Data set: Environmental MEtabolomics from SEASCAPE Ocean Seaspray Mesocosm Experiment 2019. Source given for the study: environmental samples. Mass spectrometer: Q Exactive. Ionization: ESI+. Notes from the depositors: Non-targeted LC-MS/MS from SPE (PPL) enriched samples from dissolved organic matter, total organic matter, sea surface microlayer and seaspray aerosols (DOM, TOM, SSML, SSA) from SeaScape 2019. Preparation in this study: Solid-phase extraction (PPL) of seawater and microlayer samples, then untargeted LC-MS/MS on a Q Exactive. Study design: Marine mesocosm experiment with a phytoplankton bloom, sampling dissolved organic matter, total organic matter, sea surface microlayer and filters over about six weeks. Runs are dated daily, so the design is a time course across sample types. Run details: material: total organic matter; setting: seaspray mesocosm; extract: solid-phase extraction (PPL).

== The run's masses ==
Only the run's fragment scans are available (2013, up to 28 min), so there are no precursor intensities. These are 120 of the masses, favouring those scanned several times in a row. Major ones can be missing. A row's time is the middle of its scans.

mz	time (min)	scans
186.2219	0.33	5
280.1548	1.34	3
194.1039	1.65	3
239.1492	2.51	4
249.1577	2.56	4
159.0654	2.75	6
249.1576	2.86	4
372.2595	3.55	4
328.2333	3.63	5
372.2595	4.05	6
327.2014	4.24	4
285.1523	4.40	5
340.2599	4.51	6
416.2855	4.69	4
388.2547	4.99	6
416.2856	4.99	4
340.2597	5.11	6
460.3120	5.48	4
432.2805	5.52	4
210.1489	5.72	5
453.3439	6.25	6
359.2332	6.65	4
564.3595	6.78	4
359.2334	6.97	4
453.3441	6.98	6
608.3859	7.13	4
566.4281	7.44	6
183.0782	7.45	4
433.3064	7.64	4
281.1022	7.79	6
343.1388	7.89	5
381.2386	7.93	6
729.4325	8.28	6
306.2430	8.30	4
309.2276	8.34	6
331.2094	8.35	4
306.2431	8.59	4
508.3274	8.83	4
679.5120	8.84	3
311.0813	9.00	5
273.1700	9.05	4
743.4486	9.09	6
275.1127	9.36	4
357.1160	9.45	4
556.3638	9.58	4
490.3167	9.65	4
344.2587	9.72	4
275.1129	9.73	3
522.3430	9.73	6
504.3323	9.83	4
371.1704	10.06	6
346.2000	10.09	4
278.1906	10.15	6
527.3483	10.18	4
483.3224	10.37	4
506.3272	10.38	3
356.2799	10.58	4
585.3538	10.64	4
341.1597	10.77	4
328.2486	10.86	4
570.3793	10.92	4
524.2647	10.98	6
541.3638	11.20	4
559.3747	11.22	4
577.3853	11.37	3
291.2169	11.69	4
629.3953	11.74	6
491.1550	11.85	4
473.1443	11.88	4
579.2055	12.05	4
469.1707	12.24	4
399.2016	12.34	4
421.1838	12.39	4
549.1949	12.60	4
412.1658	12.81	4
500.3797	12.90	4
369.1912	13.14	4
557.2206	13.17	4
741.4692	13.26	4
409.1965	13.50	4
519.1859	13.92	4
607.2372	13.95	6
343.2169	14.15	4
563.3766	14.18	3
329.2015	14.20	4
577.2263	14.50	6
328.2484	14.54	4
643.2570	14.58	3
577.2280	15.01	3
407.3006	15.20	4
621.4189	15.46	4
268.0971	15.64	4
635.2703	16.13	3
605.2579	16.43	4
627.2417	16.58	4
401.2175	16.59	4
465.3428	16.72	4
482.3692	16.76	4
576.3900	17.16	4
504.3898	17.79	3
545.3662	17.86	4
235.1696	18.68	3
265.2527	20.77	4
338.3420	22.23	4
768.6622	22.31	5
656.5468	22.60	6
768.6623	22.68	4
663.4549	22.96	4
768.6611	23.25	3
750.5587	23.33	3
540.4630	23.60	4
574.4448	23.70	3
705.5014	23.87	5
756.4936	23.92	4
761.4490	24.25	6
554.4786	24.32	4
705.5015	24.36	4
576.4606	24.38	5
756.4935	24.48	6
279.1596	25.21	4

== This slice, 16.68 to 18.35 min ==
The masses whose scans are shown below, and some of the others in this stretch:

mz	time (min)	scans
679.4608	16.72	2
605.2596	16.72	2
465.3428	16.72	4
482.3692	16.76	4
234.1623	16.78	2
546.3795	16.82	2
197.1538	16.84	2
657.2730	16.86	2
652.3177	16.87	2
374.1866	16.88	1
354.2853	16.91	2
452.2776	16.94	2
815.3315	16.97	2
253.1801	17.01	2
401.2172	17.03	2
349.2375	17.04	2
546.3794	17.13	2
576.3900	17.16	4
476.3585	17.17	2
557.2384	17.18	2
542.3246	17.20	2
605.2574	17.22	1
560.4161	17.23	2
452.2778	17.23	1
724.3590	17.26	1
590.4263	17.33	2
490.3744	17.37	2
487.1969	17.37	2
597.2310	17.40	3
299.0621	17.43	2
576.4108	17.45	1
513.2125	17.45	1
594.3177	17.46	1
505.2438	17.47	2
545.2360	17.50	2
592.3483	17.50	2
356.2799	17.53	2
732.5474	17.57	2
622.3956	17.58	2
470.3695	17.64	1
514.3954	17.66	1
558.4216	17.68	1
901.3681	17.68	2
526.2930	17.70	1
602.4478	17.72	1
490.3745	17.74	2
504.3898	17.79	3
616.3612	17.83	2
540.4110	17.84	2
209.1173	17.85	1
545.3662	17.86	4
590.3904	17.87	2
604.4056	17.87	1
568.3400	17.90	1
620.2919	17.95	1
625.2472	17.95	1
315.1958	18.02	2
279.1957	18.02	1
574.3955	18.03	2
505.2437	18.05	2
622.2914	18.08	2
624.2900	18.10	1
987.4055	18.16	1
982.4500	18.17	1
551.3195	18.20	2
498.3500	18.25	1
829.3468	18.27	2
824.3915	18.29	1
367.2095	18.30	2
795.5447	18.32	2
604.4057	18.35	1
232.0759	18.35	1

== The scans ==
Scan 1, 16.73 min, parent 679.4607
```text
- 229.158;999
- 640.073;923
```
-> Ion formula C33H68NaO12+; adduct and structure open. Another ion of the same compound would help confirm this.

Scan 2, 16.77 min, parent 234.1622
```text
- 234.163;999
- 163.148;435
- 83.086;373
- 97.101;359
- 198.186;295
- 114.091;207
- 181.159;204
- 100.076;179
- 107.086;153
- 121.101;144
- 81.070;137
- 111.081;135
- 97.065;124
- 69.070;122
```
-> Tentative composition C12H25ClNO+.
Annotated peaks: 234.163 = C12H25ClNO+ (precursor); 198.186 = C12H24NO+ (loss of HCl); 121.101 = C9H13+; 114.091 = C6H12NO+; 111.081 = C7H11O+; 107.086 = C8H11+; 100.076 = C5H10NO+; 97.101 = C7H13+; 97.065 = C6H9O+; 83.086 = C6H11+; 81.070 = C6H9+; 69.070 = C5H9+

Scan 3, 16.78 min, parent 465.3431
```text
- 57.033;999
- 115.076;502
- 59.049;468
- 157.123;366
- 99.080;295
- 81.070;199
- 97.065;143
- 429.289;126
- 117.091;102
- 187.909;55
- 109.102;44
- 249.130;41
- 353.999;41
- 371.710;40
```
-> Ion C24H49O8+, likely [M+H]+ of C24H48O8; structure open. Likely class: Organooxygen compounds.
Annotated peaks: 157.123 = C9H17O2+; 117.091 = C6H13O2+; 115.076 = C6H11O2+; 109.102 = C8H13+; 99.080 = C6H11O+; 97.065 = C6H9O+; 81.070 = C6H9+; 59.049 = C3H7O+; 57.033 = C3H5O+
Possible structures (probability): C=CCOCC(C)OCC(C)OCC(C)OCC(C)OCC(C)OCC(C)OCC(C)O as [M+H]+ (in silico), p=16%; PPG (8), CC(O)COC(C)COC(C)COC(C)COC(C)COC(C)COC(C)COC(C)CO as [M+H-H2O]+, p=10%; something else, p=74%

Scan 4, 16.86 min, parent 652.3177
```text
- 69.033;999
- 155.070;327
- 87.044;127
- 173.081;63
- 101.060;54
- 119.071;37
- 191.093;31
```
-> Ion C29H50NO15+, likely [M+NH4]+ of C29H46O15; structure open.
Annotated peaks: 173.081 = C8H13O4+; 155.070 = C8H11O3+; 101.060 = C5H9O2+; 87.044 = C4H7O2+; 69.033 = C4H5O+
Possible structures for C29H46O15 [M+NH4]+ (probability): COC(=O)CC(C)OC(=O)CC(C)OC(=O)CC(C)OC(=O)CC(C)OC(=O)CC(C)OC(=O)CC(C)OC(=O)CC(C)O (in silico), p=17%; something else, p=83%

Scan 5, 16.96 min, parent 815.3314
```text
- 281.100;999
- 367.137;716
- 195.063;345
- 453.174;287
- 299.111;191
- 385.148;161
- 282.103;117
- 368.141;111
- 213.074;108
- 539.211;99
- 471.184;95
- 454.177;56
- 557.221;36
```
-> Likely CC(O)CC(=O)OC(C)CC(=O)OC(C)CC(=O)OC(C)CC(=O)OC(C)CC(=O)OC(C)CC(=O)OC(C)CC(=O)OC(C)CC(=O)OC(C)CC(=O)O (C36H56O19, [M+Na]+).
Annotated peaks: 539.211 = C24H36NaO12+; 471.184 = C20H32NaO11+; 453.174 = C20H30NaO10+; 385.148 = C16H26NaO9+; 367.137 = C16H24NaO8+; 299.111 = C12H20NaO7+; 281.100 = C12H18NaO6+; 213.074 = C8H14NaO5+; 195.063 = C8H12NaO4+
Possible structures for C36H56O19 [M+Na]+ (probability): CC(O)CC(=O)OC(C)CC(=O)OC(C)CC(=O)OC(C)CC(=O)OC(C)CC(=O)OC(C)CC(=O)OC(C)CC(=O)OC(C)CC(=O)OC(C)CC(=O)O, p=79%; something else, p=21%

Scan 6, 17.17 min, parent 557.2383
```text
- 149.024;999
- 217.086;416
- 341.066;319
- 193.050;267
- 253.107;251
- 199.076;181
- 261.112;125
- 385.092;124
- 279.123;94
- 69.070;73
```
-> Tentative composition C30H37O10+.
Annotated peaks: 385.092 = C20H17O8+; 341.066 = C18H13O7+; 279.123 = C15H19O5+; 261.112 = C15H17O4+; 253.107 = C13H17O5+; 217.086 = C13H13O3+; 199.076 = C13H11O2+; 193.050 = C10H9O4+; 149.024 = C8H5O3+; 69.070 = C5H9+

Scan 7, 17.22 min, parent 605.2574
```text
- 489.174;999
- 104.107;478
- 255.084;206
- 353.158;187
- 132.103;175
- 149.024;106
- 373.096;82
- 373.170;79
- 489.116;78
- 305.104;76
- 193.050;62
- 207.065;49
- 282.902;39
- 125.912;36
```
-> Ion C29H42NaO12+, likely [M+Na]+ of C29H42O12; structure open. A better scan would help confirm this.
Annotated peaks: 489.174 = C23H30NaO10+; 373.170 = C14H29O11+; 353.158 = C16H26NaO7+; 255.084 = C10H16NaO6+; 207.065 = C11H11O4+; 193.050 = C10H9O4+; 149.024 = C8H5O3+

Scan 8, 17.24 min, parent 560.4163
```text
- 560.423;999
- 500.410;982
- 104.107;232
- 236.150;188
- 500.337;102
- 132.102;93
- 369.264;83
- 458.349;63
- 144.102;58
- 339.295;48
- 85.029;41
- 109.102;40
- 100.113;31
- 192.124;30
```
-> Fragments with one fitting formula: 144.102 C7H14NO2+, 132.102 C6H14NO2+, 104.107 C5H14NO+. Commonly read as 104.107 (choline), though other structures fit. Formula: undetermined. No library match.

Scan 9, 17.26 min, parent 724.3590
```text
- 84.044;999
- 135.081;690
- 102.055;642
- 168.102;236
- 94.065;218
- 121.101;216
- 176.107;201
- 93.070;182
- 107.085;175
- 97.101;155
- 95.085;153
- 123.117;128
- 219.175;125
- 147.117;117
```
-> Fragments with one fitting formula: 168.102 C9H14NO2+, 147.117 C11H15+, 135.081 C9H11O+, 123.117 C9H15+, 121.101 C9H13+, 107.085 C8H11+, 102.055 C4H8NO2+, 97.101 C7H13+, 95.085 C7H11+, 94.065 C6H8N+, 93.070 C7H9+, 84.044 C4H6NO+. Commonly read as 84.044 (glutamate or glutamine fragment), though other structures fit. Tentative formulas, best first: C29H58NO19+ 0.22. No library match.

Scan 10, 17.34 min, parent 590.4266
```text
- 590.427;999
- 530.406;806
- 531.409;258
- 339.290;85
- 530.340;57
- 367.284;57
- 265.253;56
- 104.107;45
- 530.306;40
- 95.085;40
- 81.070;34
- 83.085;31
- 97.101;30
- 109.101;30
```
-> Precursor loses C2H4O2 to 530.406. Fragments with one fitting formula: 104.107 C5H14NO+. Formula: undetermined. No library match.

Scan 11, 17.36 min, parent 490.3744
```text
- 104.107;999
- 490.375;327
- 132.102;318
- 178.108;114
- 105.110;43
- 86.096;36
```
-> [M+H]+ of C26H51NO7; probably LDGCC 16:0, CCCCCCCCCCCCCCCC(=O)OCC(O)COC(OCC[N+](C)(C)C)C(=O)[O-] or a near isomer.
Annotated peaks: 490.375 = C26H52NO7+ (precursor); 178.108 = C7H16NO4+; 132.102 = C6H14NO2+; 104.107 = C5H14NO+

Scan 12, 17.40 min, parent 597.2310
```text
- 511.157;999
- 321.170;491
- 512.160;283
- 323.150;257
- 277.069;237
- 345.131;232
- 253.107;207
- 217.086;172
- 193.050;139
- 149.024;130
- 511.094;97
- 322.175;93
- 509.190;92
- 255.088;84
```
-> Ion C30H38NaO11+, likely [M+Na]+ of C30H38O11; structure open. Another ion of the same compound would help confirm this.
Annotated peaks: 511.157 = C25H28NaO10+ (loss of C5H10O); 345.131 = C17H22NaO6+; 323.150 = C17H23O6+; 321.170 = C18H25O5+; 277.069 = C12H14NaO6+; 253.107 = C13H17O5+; 217.086 = C13H13O3+; 193.050 = C10H9O4+; 149.024 = C8H5O3+

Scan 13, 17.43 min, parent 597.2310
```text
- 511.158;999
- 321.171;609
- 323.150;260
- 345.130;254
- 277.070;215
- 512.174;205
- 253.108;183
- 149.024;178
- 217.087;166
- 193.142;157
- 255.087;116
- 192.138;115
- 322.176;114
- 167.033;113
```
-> Ion C30H38NaO11+, likely [M+Na]+ of C30H38O11; structure open. Another ion of the same compound would help confirm this.
Annotated peaks: 511.158 = C25H28NaO10+ (loss of C5H10O); 323.150 = C17H23O6+; 321.171 = C18H25O5+; 277.070 = C14H13O6+; 255.087 = C12H15O6+; 253.108 = C13H17O5+; 217.087 = C13H13O3+; 167.033 = C8H7O4+; 149.024 = C8H5O3+

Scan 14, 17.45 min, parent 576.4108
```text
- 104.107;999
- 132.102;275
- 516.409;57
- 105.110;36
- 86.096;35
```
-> Tentative formulas, best first: C30H58NO9+ 0.81. Under C30H58NO9+: fragment formulas: 132.102 C6H14NO2+, 104.107 C5H14NO+. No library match.

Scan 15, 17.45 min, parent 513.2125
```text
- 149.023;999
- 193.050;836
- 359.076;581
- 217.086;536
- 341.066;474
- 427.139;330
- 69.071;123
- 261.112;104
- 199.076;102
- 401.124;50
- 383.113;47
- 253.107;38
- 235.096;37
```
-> Tentative composition C28H33O9+.
Annotated peaks: 427.139 = C23H23O8+ (loss of C5H10O); 401.124 = C21H21O8+; 383.113 = C21H19O7+; 359.076 = C18H15O8+; 341.066 = C18H13O7+; 261.112 = C15H17O4+; 217.086 = C13H13O3+; 199.076 = C13H11O2+; 193.050 = C10H9O4+; 149.023 = C8H5O3+; 69.071 = C5H9+

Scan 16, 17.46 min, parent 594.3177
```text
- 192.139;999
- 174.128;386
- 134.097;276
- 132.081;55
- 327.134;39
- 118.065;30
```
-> Fragments with one fitting formula: 174.128 C12H16N+, 134.097 C9H12N+, 132.081 C9H10N+. Tentative formulas, best first: C33H44N3O7+ 0.35. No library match.

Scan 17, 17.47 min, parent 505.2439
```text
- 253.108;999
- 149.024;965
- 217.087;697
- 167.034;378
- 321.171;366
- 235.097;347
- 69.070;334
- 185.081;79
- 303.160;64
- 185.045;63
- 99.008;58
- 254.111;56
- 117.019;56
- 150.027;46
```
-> Tentative composition C27H37O9+.
Annotated peaks: 321.171 = C18H25O5+; 303.160 = C18H23O4+; 253.108 = C13H17O5+; 235.097 = C13H15O4+; 217.087 = C13H13O3+; 185.081 = C9H13O4+; 185.045 = C8H9O5+; 167.034 = C8H7O4+; 149.024 = C8H5O3+; 117.019 = C4H5O4+; 99.008 = C4H3O3+; 69.070 = C5H9+

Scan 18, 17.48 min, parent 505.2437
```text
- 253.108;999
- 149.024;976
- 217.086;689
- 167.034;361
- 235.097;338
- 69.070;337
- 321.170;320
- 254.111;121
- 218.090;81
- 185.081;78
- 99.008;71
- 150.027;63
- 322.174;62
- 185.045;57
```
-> Tentative composition C27H37O9+.
Annotated peaks: 321.170 = C18H25O5+; 253.108 = C13H17O5+; 235.097 = C13H15O4+; 217.086 = C13H13O3+; 185.081 = C9H13O4+; 185.045 = C8H9O5+; 167.034 = C8H7O4+; 149.024 = C8H5O3+; 99.008 = C4H3O3+; 69.070 = C5H9+

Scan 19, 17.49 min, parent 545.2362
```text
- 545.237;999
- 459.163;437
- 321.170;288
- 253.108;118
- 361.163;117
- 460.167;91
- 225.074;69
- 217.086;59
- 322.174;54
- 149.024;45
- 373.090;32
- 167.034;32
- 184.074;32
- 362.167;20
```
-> Ion C27H38NaO10+, likely [M+Na]+ of C27H38O10; structure open.
Annotated peaks: 545.237 = C27H38NaO10+ (precursor); 459.163 = C22H28NaO9+ (loss of C5H10O); 373.090 = C17H18NaO8+; 361.163 = C18H26NaO6+; 321.170 = C18H25O5+; 253.108 = C13H17O5+; 225.074 = C9H14NaO5+; 217.086 = C13H13O3+; 167.034 = C8H7O4+; 149.024 = C8H5O3+

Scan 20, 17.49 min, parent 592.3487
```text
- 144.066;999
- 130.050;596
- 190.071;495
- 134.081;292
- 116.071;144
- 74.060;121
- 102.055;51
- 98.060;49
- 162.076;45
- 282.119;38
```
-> Tentative formulas, best first: C32H50NO9+ 0.85. Under C32H50NO9+: fragments: 190.071 C7H12NO5+, 162.076 C6H12NO4+. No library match.

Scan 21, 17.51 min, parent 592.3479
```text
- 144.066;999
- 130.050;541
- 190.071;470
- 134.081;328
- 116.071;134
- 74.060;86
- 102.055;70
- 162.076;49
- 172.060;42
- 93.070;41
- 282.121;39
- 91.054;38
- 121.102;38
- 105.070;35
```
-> Tentative formulas, best first: C32H50NO9+ 0.69. Under C32H50NO9+: peaks explained: 190.071 C7H12NO5+, 172.060 C7H10NO4+, 162.076 C6H12NO4+, 93.070 C7H9+. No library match.

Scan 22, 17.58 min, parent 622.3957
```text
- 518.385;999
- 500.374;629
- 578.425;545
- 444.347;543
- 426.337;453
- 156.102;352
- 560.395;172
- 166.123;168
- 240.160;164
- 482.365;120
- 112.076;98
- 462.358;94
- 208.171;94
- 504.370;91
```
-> Tentative composition C34H56NO9+.
Annotated peaks: 560.395 = C33H54NO6+ (loss of CH2O3); 518.385 = C31H52NO5+; 504.370 = C30H50NO5+; 500.374 = C31H50NO4+; 462.358 = C28H48NO4+; 444.347 = C28H46NO3+; 426.337 = C28H44NO2+; 240.160 = C13H22NO3+; 208.171 = C13H22NO+; 166.123 = C10H16NO+; 156.102 = C8H14NO2+; 112.076 = C6H10NO+

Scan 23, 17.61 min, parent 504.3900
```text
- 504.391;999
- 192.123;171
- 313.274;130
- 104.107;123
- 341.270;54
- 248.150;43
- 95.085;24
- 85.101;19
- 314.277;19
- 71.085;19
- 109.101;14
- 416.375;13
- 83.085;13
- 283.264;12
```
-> Tentative formulas, best first: C27H54NO7+ 0.83. Under C27H54NO7+: fragments: 341.270 C20H37O4+, 313.274 C19H37O3+, 283.264 C18H35O2+, 248.150 C11H22NO5+, 192.123 C8H18NO4+, 109.101 C8H13+, 95.085 C7H11+, 85.101 C6H13+, 83.085 C6H11+, 71.085 C5H11+. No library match.

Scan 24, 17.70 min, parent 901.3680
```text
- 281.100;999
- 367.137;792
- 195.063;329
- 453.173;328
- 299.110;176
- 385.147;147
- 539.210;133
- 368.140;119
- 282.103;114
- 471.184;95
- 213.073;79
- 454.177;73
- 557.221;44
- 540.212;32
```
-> Likely CC(O)CC(=O)OC(C)CC(=O)OC(C)CC(=O)OC(C)CC(=O)OC(C)CC(=O)OC(C)CC(=O)OC(C)CC(=O)OC(C)CC(=O)OC(C)CC(=O)OC(C)CC(=O)O (C40H62O21, [M+Na]+). Likely class: Carboxylic acids and derivatives.
Annotated peaks: 557.221 = C24H38NaO13+; 539.210 = C24H36NaO12+; 471.184 = C20H32NaO11+; 453.173 = C20H30NaO10+; 385.147 = C16H26NaO9+; 367.137 = C16H24NaO8+; 299.110 = C12H20NaO7+; 281.100 = C12H18NaO6+; 213.073 = C8H14NaO5+; 195.063 = C8H12NaO4+
Possible structures for C40H62O21 [M+Na]+ (probability): CC(O)CC(=O)OC(C)CC(=O)OC(C)CC(=O)OC(C)CC(=O)OC(C)CC(=O)OC(C)CC(=O)OC(C)CC(=O)OC(C)CC(=O)OC(C)CC(=O)OC(C)CC(=O)O, p=77%; something else, p=23%

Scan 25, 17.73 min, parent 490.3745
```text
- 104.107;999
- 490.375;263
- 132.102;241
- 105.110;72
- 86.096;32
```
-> [M+H]+ of C26H51NO7; probably LDGCC 16:0, CCCCCCCCCCCCCCCC(=O)OCC(O)COC(OCC[N+](C)(C)C)C(=O)[O-] or a near isomer.
Annotated peaks: 490.375 = C26H52NO7+ (precursor); 132.102 = C6H14NO2+; 104.107 = C5H14NO+

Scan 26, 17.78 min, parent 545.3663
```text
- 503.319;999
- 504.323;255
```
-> Ion C27H54NaO9+, likely [M+Na]+ of C27H54O9; structure open. Another ion of the same compound would help confirm this.
Annotated peaks: 503.319 = C24H48NaO9+ (loss of C3H6)

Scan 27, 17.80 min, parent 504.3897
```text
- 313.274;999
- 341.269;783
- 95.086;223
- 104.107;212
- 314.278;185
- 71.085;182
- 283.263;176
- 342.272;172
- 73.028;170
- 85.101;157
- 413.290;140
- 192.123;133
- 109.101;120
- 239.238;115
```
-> Tentative formulas, best first: C27H54NO7+ 0.71. Under C27H54NO7+: fragments: 341.269 C20H37O4+, 313.274 C19H37O3+, 283.263 C18H35O2+, 239.238 C16H31O+, 192.123 C8H18NO4+, 109.101 C8H13+, 95.086 C7H11+, 85.101 C6H13+, 73.028 C3H5O2+, 71.085 C5H11+. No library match.

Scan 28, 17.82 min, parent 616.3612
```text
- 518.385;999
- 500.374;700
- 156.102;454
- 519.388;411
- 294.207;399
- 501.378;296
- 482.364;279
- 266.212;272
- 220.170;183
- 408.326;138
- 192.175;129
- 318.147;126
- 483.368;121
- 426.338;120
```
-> Precursor loses H3PO4 to 518.385. Fragments with one fitting formula: 156.102 C8H14NO2+. Formula: undetermined. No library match.

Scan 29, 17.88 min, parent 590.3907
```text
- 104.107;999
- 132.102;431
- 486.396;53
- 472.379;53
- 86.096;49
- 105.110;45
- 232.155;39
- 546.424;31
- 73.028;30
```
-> Fragments with one fitting formula: 132.102 C6H14NO2+, 104.107 C5H14NO+. Commonly read as 104.107 (choline), though other structures fit. Formula: undetermined. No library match.

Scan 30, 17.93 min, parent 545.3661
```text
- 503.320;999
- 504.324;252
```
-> Ion C27H54NaO9+, likely [M+Na]+ of C27H54O9; structure open. Likely class: Organooxygen compounds. Another ion of the same compound would help confirm this.
Annotated peaks: 503.320 = C24H48NaO9+ (loss of C3H6)

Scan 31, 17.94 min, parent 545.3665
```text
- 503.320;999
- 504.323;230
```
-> Ion C27H54NaO9+, likely [M+Na]+ of C27H54O9; structure open. Likely class: Organooxygen compounds. Another ion of the same compound would help confirm this.
Annotated peaks: 503.320 = C24H48NaO9+ (loss of C3H6)

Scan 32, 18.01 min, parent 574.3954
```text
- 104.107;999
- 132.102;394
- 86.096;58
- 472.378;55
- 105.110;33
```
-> Ion C30H56NO9+, likely [M+H]+ of C30H55NO9; structure open. A better scan would help confirm this.
Annotated peaks: 132.102 = C6H14NO2+; 104.107 = C5H14NO+; 86.096 = C5H12N+

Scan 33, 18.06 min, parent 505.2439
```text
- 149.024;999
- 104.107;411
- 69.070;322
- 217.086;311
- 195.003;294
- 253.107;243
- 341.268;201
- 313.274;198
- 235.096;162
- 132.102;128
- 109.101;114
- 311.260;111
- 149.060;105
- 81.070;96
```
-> Tentative composition C27H37O9+.
Annotated peaks: 253.107 = C13H17O5+; 235.096 = C13H15O4+; 217.086 = C13H13O3+; 149.060 = C9H9O2+; 149.024 = C8H5O3+; 109.101 = C8H13+; 81.070 = C6H9+; 69.070 = C5H9+

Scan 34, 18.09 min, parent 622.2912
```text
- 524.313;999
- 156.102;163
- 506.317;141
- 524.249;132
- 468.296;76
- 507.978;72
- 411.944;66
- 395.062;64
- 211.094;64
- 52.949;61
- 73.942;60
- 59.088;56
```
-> Precursor loses H3PO4 to 524.313. Fragments with one fitting formula: 156.102 C8H14NO2+. Formula: undetermined. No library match.

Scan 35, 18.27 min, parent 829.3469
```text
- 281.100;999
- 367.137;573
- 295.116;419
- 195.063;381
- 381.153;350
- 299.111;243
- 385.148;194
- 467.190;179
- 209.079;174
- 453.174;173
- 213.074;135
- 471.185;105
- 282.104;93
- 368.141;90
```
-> Tentative composition C37H58NaO19+.
Annotated peaks: 471.185 = C20H32NaO11+; 467.190 = C21H32NaO10+; 453.174 = C20H30NaO10+; 385.148 = C16H26NaO9+; 381.153 = C17H26NaO8+; 367.137 = C16H24NaO8+; 299.111 = C12H20NaO7+; 295.116 = C13H20NaO6+; 281.100 = C12H18NaO6+; 213.074 = C8H14NaO5+; 209.079 = C9H14NaO4+; 195.063 = C8H12NaO4+

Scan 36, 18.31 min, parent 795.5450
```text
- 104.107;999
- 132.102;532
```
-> Tentative composition C39H80NaO14+. Another ion of the same compound would help confirm this.

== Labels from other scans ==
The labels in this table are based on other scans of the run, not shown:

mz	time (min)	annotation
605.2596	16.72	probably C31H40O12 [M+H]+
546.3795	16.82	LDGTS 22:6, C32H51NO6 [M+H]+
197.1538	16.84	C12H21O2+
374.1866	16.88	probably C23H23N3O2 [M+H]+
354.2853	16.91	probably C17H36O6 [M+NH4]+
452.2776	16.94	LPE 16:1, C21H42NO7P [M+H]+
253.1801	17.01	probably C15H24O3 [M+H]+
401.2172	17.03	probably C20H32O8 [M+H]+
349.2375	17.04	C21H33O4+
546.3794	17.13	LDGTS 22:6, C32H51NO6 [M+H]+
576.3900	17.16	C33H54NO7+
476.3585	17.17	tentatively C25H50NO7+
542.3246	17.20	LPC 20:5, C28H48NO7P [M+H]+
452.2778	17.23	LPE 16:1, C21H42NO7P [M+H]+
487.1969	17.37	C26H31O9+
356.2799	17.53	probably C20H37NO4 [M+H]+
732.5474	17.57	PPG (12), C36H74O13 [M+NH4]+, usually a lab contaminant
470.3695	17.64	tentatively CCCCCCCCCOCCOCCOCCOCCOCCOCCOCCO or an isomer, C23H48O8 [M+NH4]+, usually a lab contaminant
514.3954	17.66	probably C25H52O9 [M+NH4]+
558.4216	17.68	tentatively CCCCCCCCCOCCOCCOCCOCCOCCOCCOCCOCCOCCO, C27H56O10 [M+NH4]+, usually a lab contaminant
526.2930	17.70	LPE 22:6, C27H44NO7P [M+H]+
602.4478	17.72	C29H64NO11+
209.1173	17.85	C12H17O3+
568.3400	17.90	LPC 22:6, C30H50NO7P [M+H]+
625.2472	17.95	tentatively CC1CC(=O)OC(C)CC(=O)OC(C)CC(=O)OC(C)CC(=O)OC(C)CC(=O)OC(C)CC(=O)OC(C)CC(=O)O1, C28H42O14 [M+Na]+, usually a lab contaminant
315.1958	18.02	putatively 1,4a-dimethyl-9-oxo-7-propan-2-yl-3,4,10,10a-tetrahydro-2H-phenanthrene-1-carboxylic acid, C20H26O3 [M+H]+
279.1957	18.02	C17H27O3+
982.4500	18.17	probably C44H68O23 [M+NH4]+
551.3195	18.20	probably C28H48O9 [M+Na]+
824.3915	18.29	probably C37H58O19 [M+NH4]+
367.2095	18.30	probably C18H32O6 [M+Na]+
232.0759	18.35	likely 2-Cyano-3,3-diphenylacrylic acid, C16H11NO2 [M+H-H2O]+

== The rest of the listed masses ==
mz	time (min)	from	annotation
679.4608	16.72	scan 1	probably C33H68NaO12+
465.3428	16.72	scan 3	probably C24H48O8 [M+H]+
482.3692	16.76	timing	probably [M+NH4]+ of the molecule that gives 465.3428 (C24H48O8)
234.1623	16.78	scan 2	tentatively C12H25ClNO+
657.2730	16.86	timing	probably [M+Na]+ of the molecule that gives 652.3177 (C29H46O15)
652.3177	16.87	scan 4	probably C29H46O15 [M+NH4]+
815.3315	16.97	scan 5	likely CC(O)CC(=O)OC(C)CC(=O)OC(C)CC(=O)OC(C)CC(=O)OC(C)CC(=O)OC(C)CC(=O)OC(C)CC(=O)OC(C)CC(=O)OC(C)CC(=O)O, C36H56O19 [M+Na]+, usually a lab contaminant
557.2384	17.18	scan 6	tentatively C30H37O10+
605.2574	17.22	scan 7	probably C29H42O12 [M+Na]+
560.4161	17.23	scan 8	no label
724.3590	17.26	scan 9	no label
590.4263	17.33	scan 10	no label
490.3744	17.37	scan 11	likely LDGCC 16:0 or an isomer, C26H51NO7 [M+H]+
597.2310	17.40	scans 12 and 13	probably C30H38O11 [M+Na]+
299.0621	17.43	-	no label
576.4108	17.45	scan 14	no label
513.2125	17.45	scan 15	tentatively C28H33O9+
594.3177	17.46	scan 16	no label
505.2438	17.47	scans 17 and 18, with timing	probably [M+H-H2O]+ of the molecule that gives 545.2360 (C27H38O10)
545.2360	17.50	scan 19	probably C27H38O10 [M+Na]+
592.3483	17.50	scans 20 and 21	no label
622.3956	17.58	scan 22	tentatively C34H56NO9+
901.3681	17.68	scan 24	likely CC(O)CC(=O)OC(C)CC(=O)OC(C)CC(=O)OC(C)CC(=O)OC(C)CC(=O)OC(C)CC(=O)OC(C)CC(=O)OC(C)CC(=O)OC(C)CC(=O)OC(C)CC(=O)O, C40H62O21 [M+Na]+
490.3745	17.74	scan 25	likely LDGCC 16:0 or an isomer, C26H51NO7 [M+H]+
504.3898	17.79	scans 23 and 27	no label
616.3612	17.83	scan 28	no label
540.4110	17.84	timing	probably [M+NH4]+ of the molecule that gives 545.3662 (C27H54O9)
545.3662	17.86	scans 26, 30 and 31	probably C27H54O9 [M+Na]+
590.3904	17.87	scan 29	no label
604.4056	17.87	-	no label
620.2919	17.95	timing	probably [M+NH4]+ of the molecule that gives 625.2472 (C28H42O14), usually a lab contaminant
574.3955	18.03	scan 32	probably C30H55NO9 [M+H]+
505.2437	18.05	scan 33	tentatively C27H37O9+
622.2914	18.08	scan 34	no label
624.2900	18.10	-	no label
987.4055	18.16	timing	probably [M+Na]+ of the molecule that gives 982.4500 (C44H68O23)
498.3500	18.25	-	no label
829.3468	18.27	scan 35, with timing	probably [M+Na]+ of the molecule that gives 824.3915 (C37H58O19)
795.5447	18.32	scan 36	tentatively C39H80NaO14+
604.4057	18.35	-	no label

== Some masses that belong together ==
- At 16.72 min, 2 masses probably come from one molecule, C24H48O8: 465.3428 [M+H]+ and 482.3692 [M+NH4]+.
- At 16.87 min, 2 masses probably come from one molecule, C29H46O15: 652.3177 [M+NH4]+ and 657.2730 [M+Na]+.
- At 17.50 min, 2 masses probably come from one molecule, C27H38O10: 545.2360 [M+Na]+ and 505.2438 [M+H-H2O]+.
- At 17.86 min, 2 masses probably come from one molecule, C27H54O9: 545.3662 [M+Na]+ and 540.4110 [M+NH4]+.
- At 17.95 min, 2 masses probably come from one molecule, tentatively CC1CC(=O)OC(C)CC(=O)OC(C)CC(=O)OC(C)CC(=O)OC(C)CC(=O)OC(C)CC(=O)OC(C)CC(=O)O1 (C28H42O14), usually a lab contaminant: 625.2472 [M+Na]+ and 620.2919 [M+NH4]+.
- At 18.17 min, 2 masses probably come from one molecule, C44H68O23: 982.4500 [M+NH4]+ and 987.4055 [M+Na]+.
- At 18.29 min, 2 masses probably come from one molecule, C37H58O19: 824.3915 [M+NH4]+ and 829.3468 [M+Na]+.